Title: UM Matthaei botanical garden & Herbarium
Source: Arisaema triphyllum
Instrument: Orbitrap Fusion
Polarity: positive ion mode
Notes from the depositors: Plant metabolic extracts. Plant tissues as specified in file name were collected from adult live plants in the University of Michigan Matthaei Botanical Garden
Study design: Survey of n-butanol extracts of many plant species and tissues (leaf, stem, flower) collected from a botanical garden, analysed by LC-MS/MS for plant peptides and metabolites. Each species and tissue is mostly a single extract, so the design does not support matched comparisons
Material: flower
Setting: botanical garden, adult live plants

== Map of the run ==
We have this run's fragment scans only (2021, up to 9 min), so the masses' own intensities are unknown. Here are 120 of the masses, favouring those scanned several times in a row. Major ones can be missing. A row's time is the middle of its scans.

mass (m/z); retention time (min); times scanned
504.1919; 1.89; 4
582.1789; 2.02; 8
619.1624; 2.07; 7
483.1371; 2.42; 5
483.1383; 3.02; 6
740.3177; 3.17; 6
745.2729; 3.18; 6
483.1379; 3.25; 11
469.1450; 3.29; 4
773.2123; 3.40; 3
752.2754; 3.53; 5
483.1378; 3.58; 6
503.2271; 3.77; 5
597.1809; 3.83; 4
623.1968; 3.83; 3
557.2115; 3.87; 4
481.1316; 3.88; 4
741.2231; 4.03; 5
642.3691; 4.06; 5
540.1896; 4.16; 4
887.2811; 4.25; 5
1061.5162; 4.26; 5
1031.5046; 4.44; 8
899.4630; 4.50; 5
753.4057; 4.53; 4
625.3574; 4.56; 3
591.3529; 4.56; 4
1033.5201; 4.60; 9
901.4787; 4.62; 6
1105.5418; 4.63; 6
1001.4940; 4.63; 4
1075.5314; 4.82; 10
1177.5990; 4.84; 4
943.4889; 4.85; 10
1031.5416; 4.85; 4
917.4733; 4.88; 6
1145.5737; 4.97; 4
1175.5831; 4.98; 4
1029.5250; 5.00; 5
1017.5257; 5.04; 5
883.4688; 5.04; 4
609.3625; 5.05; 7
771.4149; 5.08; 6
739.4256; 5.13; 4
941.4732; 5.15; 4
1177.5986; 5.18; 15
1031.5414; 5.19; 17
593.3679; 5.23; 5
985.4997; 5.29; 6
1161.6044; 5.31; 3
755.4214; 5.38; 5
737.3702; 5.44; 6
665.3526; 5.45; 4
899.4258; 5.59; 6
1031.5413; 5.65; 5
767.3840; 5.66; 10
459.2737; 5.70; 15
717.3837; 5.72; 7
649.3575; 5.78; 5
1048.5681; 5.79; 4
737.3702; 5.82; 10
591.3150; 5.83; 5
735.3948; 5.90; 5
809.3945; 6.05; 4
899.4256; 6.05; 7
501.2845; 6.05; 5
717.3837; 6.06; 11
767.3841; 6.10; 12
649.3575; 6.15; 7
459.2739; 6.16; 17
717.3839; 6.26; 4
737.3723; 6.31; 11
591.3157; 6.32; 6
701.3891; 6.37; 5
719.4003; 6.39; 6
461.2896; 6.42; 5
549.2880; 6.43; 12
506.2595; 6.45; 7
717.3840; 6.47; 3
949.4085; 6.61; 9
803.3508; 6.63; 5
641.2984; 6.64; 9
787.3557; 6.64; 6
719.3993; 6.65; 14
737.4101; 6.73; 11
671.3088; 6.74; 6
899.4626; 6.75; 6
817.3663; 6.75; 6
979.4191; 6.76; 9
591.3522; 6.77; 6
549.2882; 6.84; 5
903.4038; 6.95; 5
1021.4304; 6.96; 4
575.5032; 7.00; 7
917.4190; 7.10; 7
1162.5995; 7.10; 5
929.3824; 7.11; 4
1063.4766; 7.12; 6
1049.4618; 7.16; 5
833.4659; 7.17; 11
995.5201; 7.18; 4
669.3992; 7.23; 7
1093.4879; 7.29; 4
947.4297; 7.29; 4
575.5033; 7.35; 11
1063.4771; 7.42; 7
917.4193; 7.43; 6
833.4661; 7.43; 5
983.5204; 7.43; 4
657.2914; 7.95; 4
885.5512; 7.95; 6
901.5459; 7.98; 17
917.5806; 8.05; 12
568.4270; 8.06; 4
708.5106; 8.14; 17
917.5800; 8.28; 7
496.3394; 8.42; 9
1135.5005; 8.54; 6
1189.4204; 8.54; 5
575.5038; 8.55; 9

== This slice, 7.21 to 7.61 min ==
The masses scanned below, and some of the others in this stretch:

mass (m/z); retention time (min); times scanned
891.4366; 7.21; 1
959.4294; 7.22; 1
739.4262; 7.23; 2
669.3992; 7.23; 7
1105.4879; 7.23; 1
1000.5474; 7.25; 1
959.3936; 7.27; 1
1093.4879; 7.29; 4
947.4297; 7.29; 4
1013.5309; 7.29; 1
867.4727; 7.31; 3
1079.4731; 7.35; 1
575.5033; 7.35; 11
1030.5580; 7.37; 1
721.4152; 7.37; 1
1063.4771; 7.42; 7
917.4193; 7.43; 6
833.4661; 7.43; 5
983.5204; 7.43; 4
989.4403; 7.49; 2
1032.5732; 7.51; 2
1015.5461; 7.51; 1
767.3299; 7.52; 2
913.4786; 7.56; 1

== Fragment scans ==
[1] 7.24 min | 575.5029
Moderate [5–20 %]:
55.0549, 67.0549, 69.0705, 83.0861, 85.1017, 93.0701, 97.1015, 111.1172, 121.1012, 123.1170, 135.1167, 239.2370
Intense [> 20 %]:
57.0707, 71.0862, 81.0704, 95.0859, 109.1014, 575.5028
Likely formula C37H68O5 ([M+H-H2O]+, ion C37H67O4+). (p = 0.95).
Fragment ions: 575.5028 precursor; 239.2370 C16H31O+; 135.1167 C10H15+; 123.1170 C9H15+; 121.1012 C9H13+; 111.1172 C8H15+; 109.1014 C8H13+; 97.1015 C7H13+; 95.0859 C7H11+; 93.0701 C7H9+; 85.1017 C6H13+; 83.0861 C6H11+; 81.0704 C6H9+; 71.0862 C5H11+; 69.0705 C5H9+; 67.0549 C5H7+; 57.0707 C4H9+; 55.0549 C4H7+

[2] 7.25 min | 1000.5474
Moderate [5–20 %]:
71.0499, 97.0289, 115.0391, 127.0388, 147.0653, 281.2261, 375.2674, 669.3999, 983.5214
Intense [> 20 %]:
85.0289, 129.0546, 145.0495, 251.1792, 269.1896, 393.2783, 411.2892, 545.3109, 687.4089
Best ion formula, uncertain: C50H82NO19+. (p = 0.80).
Fragment ions: 983.5214 C50H79O19+ (loss of NH3); 687.4089 C39H59O10+; 669.3999 C39H57O9+; 411.2892 C27H39O3+; 393.2783 C27H37O2+; 375.2674 C27H35O+; 281.2261 C21H29+; 147.0653 C6H11O4+; 115.0391 C5H7O3+; 97.0289 C5H5O2+; 85.0289 C4H5O2+; 71.0499 C4H7O+

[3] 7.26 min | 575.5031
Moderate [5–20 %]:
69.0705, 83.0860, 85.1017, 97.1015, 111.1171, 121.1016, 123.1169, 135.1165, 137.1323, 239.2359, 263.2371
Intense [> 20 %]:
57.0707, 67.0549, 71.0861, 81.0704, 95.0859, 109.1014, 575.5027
Likely formula C37H68O5 ([M+H-H2O]+, ion C37H67O4+). (p = 0.95).
Fragment ions: 575.5027 precursor; 263.2371 C18H31O+; 137.1323 C10H17+; 135.1165 C10H15+; 123.1169 C9H15+; 121.1016 C9H13+; 111.1171 C8H15+; 109.1014 C8H13+; 97.1015 C7H13+; 95.0859 C7H11+; 85.1017 C6H13+; 83.0860 C6H11+; 81.0704 C6H9+; 71.0861 C5H11+; 69.0705 C5H9+; 67.0549 C5H7+; 57.0707 C4H9+

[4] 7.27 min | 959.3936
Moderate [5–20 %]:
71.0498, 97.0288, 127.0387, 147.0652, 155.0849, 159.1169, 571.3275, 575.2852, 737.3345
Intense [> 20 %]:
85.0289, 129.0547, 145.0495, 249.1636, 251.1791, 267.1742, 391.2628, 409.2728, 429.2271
Small ions: 159.1169 C12H15+, 147.0652 C6H11O4+, 97.0288 C5H5O2+, 85.0289 C4H5O2+.

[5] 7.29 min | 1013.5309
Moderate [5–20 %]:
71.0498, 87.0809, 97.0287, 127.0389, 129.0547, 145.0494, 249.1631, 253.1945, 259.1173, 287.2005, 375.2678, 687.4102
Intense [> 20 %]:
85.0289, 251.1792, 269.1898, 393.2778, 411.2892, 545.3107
Likely formula C51H82O21 ([M+H-H2O]+, ion C51H81O20+). (p = 0.89).
Candidates, with the chance of each: Protodioscin, CC(CCC1(O)OC2CC3C4CC=C5CC(OC6OC(CO)C(OC7OC(C)C(O)C(O)C7O)C(O)C6OC6OC(C)C(O)C(O)C6O)CCC5(C)C4CCC3(C)C2C1C)COC1OC(CO)C(O)C(O)C1O as [M+H-2H2O]+ 0.10; Chonglou Saponin VII, CC1CCC2(OC1)OC1CC3C4CC=C5CC(OC6OC(CO)C(OC7OC(C)C(OC8OC(C)C(O)C(O)C8O)C(O)C7O)C(O)C6OC6OC(C)C(O)C(O)C6O)CCC5(C)C4CCC3(C)C1(O)C2C as [M+H-H2O]+ 0.06; not listed 0.84
Fragment ions: 687.4102 C39H59O10+; 411.2892 C27H39O3+; 393.2778 C27H37O2+; 375.2678 C27H35O+; 259.1173 C12H19O6+; 253.1945 C19H25+; 249.1631 C19H21+; 97.0287 C5H5O2+; 87.0809 C5H11O+; 85.0289 C4H5O2+; 71.0498 C4H7O+

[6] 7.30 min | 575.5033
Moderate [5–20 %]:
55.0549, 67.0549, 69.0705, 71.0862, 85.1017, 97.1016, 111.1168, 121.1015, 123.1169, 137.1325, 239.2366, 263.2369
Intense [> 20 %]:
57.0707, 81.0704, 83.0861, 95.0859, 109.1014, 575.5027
Likely formula C37H68O5 ([M+H-H2O]+, ion C37H67O4+). (p = 0.95).
Fragment ions: 575.5027 precursor; 263.2369 C18H31O+; 239.2366 C16H31O+; 137.1325 C10H17+; 123.1169 C9H15+; 121.1015 C9H13+; 111.1168 C8H15+; 109.1014 C8H13+; 97.1016 C7H13+; 95.0859 C7H11+; 85.1017 C6H13+; 83.0861 C6H11+; 81.0704 C6H9+; 71.0862 C5H11+; 69.0705 C5H9+; 67.0549 C5H7+; 57.0707 C4H9+; 55.0549 C4H7+

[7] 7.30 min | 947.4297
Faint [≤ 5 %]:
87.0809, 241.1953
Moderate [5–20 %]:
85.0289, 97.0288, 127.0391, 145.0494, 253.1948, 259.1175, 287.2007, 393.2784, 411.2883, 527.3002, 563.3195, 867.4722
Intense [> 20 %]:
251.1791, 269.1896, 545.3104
Small ions: 97.0288 C5H5O2+, 85.0289 C4H5O2+.

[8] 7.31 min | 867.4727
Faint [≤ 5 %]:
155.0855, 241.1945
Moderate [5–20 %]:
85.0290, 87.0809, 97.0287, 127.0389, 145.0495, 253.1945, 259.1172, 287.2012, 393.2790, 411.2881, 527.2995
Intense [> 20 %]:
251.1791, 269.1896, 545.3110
Ion formula C45H71O16+; adduct and structure open. (p = 0.95). Class: Steroids and steroid derivatives.
Fragment ions: 545.3110 C31H45O8+; 527.2995 C31H43O7+; 411.2881 C27H39O3+; 393.2790 C27H37O2+; 259.1172 C12H19O6+; 253.1945 C19H25+; 241.1945 C18H25+; 155.0855 C12H11+; 97.0287 C5H5O2+; 87.0809 C5H11O+; 85.0290 C4H5O2+

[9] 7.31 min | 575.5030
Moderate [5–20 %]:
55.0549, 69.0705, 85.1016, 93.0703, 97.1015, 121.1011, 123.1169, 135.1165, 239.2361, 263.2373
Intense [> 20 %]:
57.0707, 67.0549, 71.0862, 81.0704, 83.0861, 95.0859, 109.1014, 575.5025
Likely formula C37H68O5 ([M+H-H2O]+, ion C37H67O4+). (p = 0.95).
Fragment ions: 575.5025 precursor; 263.2373 C18H31O+; 239.2361 C16H31O+; 135.1165 C10H15+; 123.1169 C9H15+; 121.1011 C9H13+; 109.1014 C8H13+; 97.1015 C7H13+; 95.0859 C7H11+; 93.0703 C7H9+; 85.1016 C6H13+; 83.0861 C6H11+; 81.0704 C6H9+; 71.0862 C5H11+; 69.0705 C5H9+; 67.0549 C5H7+; 57.0707 C4H9+; 55.0549 C4H7+

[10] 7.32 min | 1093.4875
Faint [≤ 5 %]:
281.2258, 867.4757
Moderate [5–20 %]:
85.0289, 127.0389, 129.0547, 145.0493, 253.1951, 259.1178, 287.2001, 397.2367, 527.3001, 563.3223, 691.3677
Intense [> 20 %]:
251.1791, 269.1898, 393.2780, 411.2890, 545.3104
Small ions: 85.0289 C4H5O2+.

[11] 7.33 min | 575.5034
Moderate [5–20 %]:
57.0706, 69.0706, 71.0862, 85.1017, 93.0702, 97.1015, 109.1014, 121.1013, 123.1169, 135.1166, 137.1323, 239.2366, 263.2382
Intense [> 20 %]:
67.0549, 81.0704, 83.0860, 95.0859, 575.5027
Likely formula C37H68O5 ([M+H-H2O]+, ion C37H67O4+). (p = 0.95).
Fragment ions: 575.5027 precursor; 239.2366 C16H31O+; 137.1323 C10H17+; 135.1166 C10H15+; 123.1169 C9H15+; 121.1013 C9H13+; 109.1014 C8H13+; 97.1015 C7H13+; 95.0859 C7H11+; 93.0702 C7H9+; 85.1017 C6H13+; 83.0860 C6H11+; 81.0704 C6H9+; 71.0862 C5H11+; 69.0706 C5H9+; 67.0549 C5H7+; 57.0706 C4H9+

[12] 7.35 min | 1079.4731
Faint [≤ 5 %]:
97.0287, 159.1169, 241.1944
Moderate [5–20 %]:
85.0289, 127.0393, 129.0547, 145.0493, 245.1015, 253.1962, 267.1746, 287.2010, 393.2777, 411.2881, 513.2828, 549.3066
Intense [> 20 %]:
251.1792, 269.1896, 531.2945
Small ions: 85.0289 C4H5O2+.

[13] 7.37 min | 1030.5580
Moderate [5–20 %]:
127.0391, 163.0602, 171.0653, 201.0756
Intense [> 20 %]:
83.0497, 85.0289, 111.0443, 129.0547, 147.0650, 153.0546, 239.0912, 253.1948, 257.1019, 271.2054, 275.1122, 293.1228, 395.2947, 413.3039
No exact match. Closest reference: Pennogenin rahamnosyl chacotrioside, CC1CCC2(OC1)OC1CC3C4CC=C5CC(OC6OC(CO)C(OC7OC(C)C(OC8OC(C)C(O)C(O)C8O)C(O)C7O)C(O)C6OC6OC(C)C(O)C(O)C6O)CCC5(C)C4CCC3(C)C1C2C ([M+NH4]+ 1032.5738), shifted by -2.0157 (-H2). 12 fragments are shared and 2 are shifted. Formula C51H80O20, [M+NH4]+. The formula is firmer than the structure.
Fragment ions: 413.3039 C27H41O3+; 395.2947 C27H39O2+; 293.1228 C12H21O8+; 275.1122 C12H19O7+; 271.2054 C19H27O+; 257.1019 C12H17O6+; 253.1948 C19H25+; 239.0912 C12H15O5+; 153.0546 C8H9O3+; 147.0650 C6H11O4+; 111.0443 C6H7O2+; 85.0289 C4H5O2+; 83.0497 C5H7O+

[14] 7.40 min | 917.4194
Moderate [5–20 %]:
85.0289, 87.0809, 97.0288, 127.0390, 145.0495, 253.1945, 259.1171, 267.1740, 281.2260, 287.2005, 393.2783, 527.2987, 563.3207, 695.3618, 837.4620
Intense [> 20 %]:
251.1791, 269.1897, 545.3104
Small ions: 97.0288 C5H5O2+, 87.0809 C5H11O+, 85.0289 C4H5O2+.

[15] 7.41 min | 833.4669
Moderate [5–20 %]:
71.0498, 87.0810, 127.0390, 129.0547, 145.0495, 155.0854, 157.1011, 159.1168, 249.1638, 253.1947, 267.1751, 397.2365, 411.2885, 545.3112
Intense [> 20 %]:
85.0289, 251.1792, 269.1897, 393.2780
Small ions: 159.1168 C12H15+, 157.1011 C12H13+, 155.0854 C12H11+, 87.0810 C5H11O+, 85.0289 C4H5O2+.

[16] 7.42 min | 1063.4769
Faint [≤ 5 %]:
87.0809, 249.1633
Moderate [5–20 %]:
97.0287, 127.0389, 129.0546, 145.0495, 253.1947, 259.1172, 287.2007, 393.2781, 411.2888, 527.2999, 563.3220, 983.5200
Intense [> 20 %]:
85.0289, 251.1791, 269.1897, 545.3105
Small ions: 97.0287 C5H5O2+, 85.0289 C4H5O2+.

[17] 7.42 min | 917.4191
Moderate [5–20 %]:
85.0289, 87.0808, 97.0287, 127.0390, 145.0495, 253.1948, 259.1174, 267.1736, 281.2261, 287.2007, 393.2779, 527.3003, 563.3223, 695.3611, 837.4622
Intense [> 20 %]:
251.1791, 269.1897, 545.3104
Small ions: 97.0287 C5H5O2+, 87.0808 C5H11O+, 85.0289 C4H5O2+.

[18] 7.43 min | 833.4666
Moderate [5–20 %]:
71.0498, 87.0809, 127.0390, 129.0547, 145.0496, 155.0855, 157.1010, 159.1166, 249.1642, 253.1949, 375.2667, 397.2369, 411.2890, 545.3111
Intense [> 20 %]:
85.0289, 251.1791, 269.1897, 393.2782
Best ion formula, uncertain: C43H70NaO14+. This ion alone may not settle the call. (p = 0.57).
Fragment ions: 545.3111 C31H45O8+; 411.2890 C27H39O3+; 397.2369 C25H33O4+; 393.2782 C27H37O2+; 375.2667 C25H36NaO+; 253.1949 C19H25+; 249.1642 C19H21+; 159.1166 C12H15+; 157.1010 C12H13+; 155.0855 C12H11+; 87.0809 C5H11O+; 85.0289 C4H5O2+; 71.0498 C4H7O+

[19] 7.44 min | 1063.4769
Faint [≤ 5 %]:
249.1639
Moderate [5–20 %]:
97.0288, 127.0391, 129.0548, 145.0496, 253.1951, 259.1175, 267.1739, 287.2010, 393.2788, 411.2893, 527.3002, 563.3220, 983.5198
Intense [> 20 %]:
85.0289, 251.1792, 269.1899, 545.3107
Small ions: 97.0288 C5H5O2+.

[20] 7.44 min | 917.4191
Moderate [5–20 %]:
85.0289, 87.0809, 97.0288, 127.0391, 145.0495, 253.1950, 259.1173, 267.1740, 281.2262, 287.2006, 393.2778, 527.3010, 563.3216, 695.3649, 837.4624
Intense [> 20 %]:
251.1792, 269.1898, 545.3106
Small ions: 97.0288 C5H5O2+, 87.0809 C5H11O+, 85.0289 C4H5O2+.

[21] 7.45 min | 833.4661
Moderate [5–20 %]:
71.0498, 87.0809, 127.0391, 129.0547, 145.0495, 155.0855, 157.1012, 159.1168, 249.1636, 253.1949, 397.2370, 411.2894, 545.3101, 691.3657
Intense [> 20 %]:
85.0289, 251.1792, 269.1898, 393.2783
Best ion formula, uncertain: C43H70NaO14+. This ion alone may not settle the call. (p = 0.59).
Fragment ions: 691.3657 C35H56NaO12+; 411.2894 C27H39O3+; 397.2370 C25H33O4+; 393.2783 C27H37O2+; 253.1949 C19H25+; 249.1636 C19H21+; 159.1168 C12H15+; 157.1012 C12H13+; 155.0855 C12H11+; 87.0809 C5H11O+; 85.0289 C4H5O2+; 71.0498 C4H7O+

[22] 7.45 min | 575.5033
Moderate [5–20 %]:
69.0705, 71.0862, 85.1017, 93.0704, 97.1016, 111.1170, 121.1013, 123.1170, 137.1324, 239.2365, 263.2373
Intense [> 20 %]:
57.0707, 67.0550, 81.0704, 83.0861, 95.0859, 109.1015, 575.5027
Likely formula C37H68O5 ([M+H-H2O]+, ion C37H67O4+). (p = 0.95).
Fragment ions: 575.5027 precursor; 263.2373 C18H31O+; 239.2365 C16H31O+; 137.1324 C10H17+; 123.1170 C9H15+; 121.1013 C9H13+; 111.1170 C8H15+; 109.1015 C8H13+; 97.1016 C7H13+; 95.0859 C7H11+; 93.0704 C7H9+; 85.1017 C6H13+; 83.0861 C6H11+; 81.0704 C6H9+; 71.0862 C5H11+; 69.0705 C5H9+; 67.0550 C5H7+; 57.0707 C4H9+

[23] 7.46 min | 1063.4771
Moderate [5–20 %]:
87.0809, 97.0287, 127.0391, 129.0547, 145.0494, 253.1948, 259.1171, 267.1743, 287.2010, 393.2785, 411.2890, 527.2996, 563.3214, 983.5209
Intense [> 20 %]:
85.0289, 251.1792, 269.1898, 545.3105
Small ions: 97.0287 C5H5O2+, 87.0809 C5H11O+, 85.0289 C4H5O2+.

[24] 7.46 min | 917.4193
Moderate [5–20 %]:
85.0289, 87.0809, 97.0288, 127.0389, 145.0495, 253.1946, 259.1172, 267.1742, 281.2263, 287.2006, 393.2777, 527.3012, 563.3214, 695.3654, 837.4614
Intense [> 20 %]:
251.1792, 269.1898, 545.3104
Small ions: 97.0288 C5H5O2+, 87.0809 C5H11O+, 85.0289 C4H5O2+.

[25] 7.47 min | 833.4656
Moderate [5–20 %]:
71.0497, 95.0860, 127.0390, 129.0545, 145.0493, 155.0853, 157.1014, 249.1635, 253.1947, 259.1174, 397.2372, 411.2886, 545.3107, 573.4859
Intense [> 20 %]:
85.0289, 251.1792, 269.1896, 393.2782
Best ion formula, uncertain: C43H70NaO14+. This ion alone may not settle the call. (p = 0.70).
Fragment ions: 573.4859 C35H66NaO4+; 545.3107 C31H45O8+; 411.2886 C27H39O3+; 397.2372 C25H33O4+; 393.2782 C27H37O2+; 259.1174 C12H19O6+; 253.1947 C19H25+; 249.1635 C19H21+; 157.1014 C12H13+; 155.0853 C12H11+; 95.0860 C7H11+; 85.0289 C4H5O2+; 71.0497 C4H7O+

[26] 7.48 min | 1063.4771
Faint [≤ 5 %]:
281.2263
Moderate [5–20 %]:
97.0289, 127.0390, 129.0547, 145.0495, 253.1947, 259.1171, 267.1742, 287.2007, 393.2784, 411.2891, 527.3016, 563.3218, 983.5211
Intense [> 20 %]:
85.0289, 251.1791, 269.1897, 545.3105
Small ions: 97.0289 C5H5O2+, 85.0289 C4H5O2+.

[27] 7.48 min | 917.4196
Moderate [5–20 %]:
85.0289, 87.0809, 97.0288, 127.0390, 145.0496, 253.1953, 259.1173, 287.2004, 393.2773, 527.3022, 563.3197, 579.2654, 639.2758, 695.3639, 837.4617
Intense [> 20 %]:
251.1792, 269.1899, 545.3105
Small ions: 97.0288 C5H5O2+, 87.0809 C5H11O+, 85.0289 C4H5O2+.

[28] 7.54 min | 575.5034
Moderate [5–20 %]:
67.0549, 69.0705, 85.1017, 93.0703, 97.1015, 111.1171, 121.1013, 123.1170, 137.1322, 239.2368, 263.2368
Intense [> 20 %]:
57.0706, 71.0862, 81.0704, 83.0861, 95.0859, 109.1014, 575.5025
Likely formula C37H68O5 ([M+H-H2O]+, ion C37H67O4+). (p = 0.95).
Fragment ions: 575.5025 precursor; 263.2368 C18H31O+; 239.2368 C16H31O+; 137.1322 C10H17+; 123.1170 C9H15+; 121.1013 C9H13+; 111.1171 C8H15+; 109.1014 C8H13+; 97.1015 C7H13+; 95.0859 C7H11+; 93.0703 C7H9+; 85.1017 C6H13+; 83.0861 C6H11+; 81.0704 C6H9+; 71.0862 C5H11+; 69.0705 C5H9+; 67.0549 C5H7+; 57.0706 C4H9+

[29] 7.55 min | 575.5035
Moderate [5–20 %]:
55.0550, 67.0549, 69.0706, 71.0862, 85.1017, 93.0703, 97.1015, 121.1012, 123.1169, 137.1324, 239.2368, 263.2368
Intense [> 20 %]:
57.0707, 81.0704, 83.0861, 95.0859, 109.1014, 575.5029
Likely formula C37H68O5 ([M+H-H2O]+, ion C37H67O4+). (p = 0.75).
Fragment ions: 575.5029 precursor; 263.2368 C18H31O+; 239.2368 C16H31O+; 137.1324 C10H17+; 123.1169 C9H15+; 121.1012 C9H13+; 109.1014 C8H13+; 97.1015 C7H13+; 95.0859 C7H11+; 93.0703 C7H9+; 85.1017 C6H13+; 83.0861 C6H11+; 81.0704 C6H9+; 71.0862 C5H11+; 69.0706 C5H9+; 67.0549 C5H7+; 57.0707 C4H9+; 55.0550 C4H7+

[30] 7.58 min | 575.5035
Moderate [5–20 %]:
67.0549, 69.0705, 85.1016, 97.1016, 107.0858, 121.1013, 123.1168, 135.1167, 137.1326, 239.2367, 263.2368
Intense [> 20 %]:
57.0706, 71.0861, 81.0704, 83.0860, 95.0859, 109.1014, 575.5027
Likely formula C37H68O5 ([M+H-H2O]+, ion C37H67O4+). (p = 0.95). Class: Glycerolipids.
Fragment ions: 575.5027 precursor; 263.2368 C18H31O+; 239.2367 C16H31O+; 137.1326 C10H17+; 135.1167 C10H15+; 123.1168 C9H15+; 121.1013 C9H13+; 109.1014 C8H13+; 107.0858 C8H11+; 97.1016 C7H13+; 95.0859 C7H11+; 85.1016 C6H13+; 83.0860 C6H11+; 81.0704 C6H9+; 71.0861 C5H11+; 69.0705 C5H9+; 67.0549 C5H7+; 57.0706 C4H9+

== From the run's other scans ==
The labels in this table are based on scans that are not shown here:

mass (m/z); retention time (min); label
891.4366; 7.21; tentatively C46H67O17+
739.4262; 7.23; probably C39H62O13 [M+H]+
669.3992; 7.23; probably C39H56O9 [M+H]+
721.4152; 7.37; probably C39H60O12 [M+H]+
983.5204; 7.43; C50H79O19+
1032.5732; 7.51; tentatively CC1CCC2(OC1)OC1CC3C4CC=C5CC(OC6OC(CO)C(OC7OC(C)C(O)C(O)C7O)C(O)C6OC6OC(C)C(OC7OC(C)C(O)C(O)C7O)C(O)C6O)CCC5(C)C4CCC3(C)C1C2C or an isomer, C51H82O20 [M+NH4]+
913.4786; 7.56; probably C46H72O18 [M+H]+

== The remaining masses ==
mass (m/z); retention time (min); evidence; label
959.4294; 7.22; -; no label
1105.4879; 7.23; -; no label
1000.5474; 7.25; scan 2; tentatively C50H82NO19+
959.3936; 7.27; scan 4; no label
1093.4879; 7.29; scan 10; no label
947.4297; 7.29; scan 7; no label
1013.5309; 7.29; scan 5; probably C51H82O21 [M+H-H2O]+
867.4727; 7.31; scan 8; C45H71O16+
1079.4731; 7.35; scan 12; no label
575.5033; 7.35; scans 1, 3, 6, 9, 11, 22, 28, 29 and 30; probably C37H68O5 [M+H-H2O]+
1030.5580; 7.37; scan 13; probably C51H80O20 [M+NH4]+
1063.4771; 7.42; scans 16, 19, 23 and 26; no label
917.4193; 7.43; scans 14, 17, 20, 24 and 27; no label
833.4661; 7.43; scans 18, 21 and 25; tentatively C43H70NaO14+
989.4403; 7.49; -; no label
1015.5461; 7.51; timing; probably [M+H]+ of the molecule that gives 1032.5732 (C51H82O20)
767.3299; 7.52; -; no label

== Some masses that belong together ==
- At 7.51 min, 2 masses probably come from one molecule, tentatively CC1CCC2(OC1)OC1CC3C4CC=C5CC(OC6OC(CO)C(OC7OC(C)C(O)C(O)C7O)C(O)C6OC6OC(C)C(OC7OC(C)C(O)C(O)C7O)C(O)C6O)CCC5(C)C4CCC3(C)C1C2C or an isomer (C51H82O20): 1032.5732 [M+NH4]+ and 1015.5461 [M+H]+.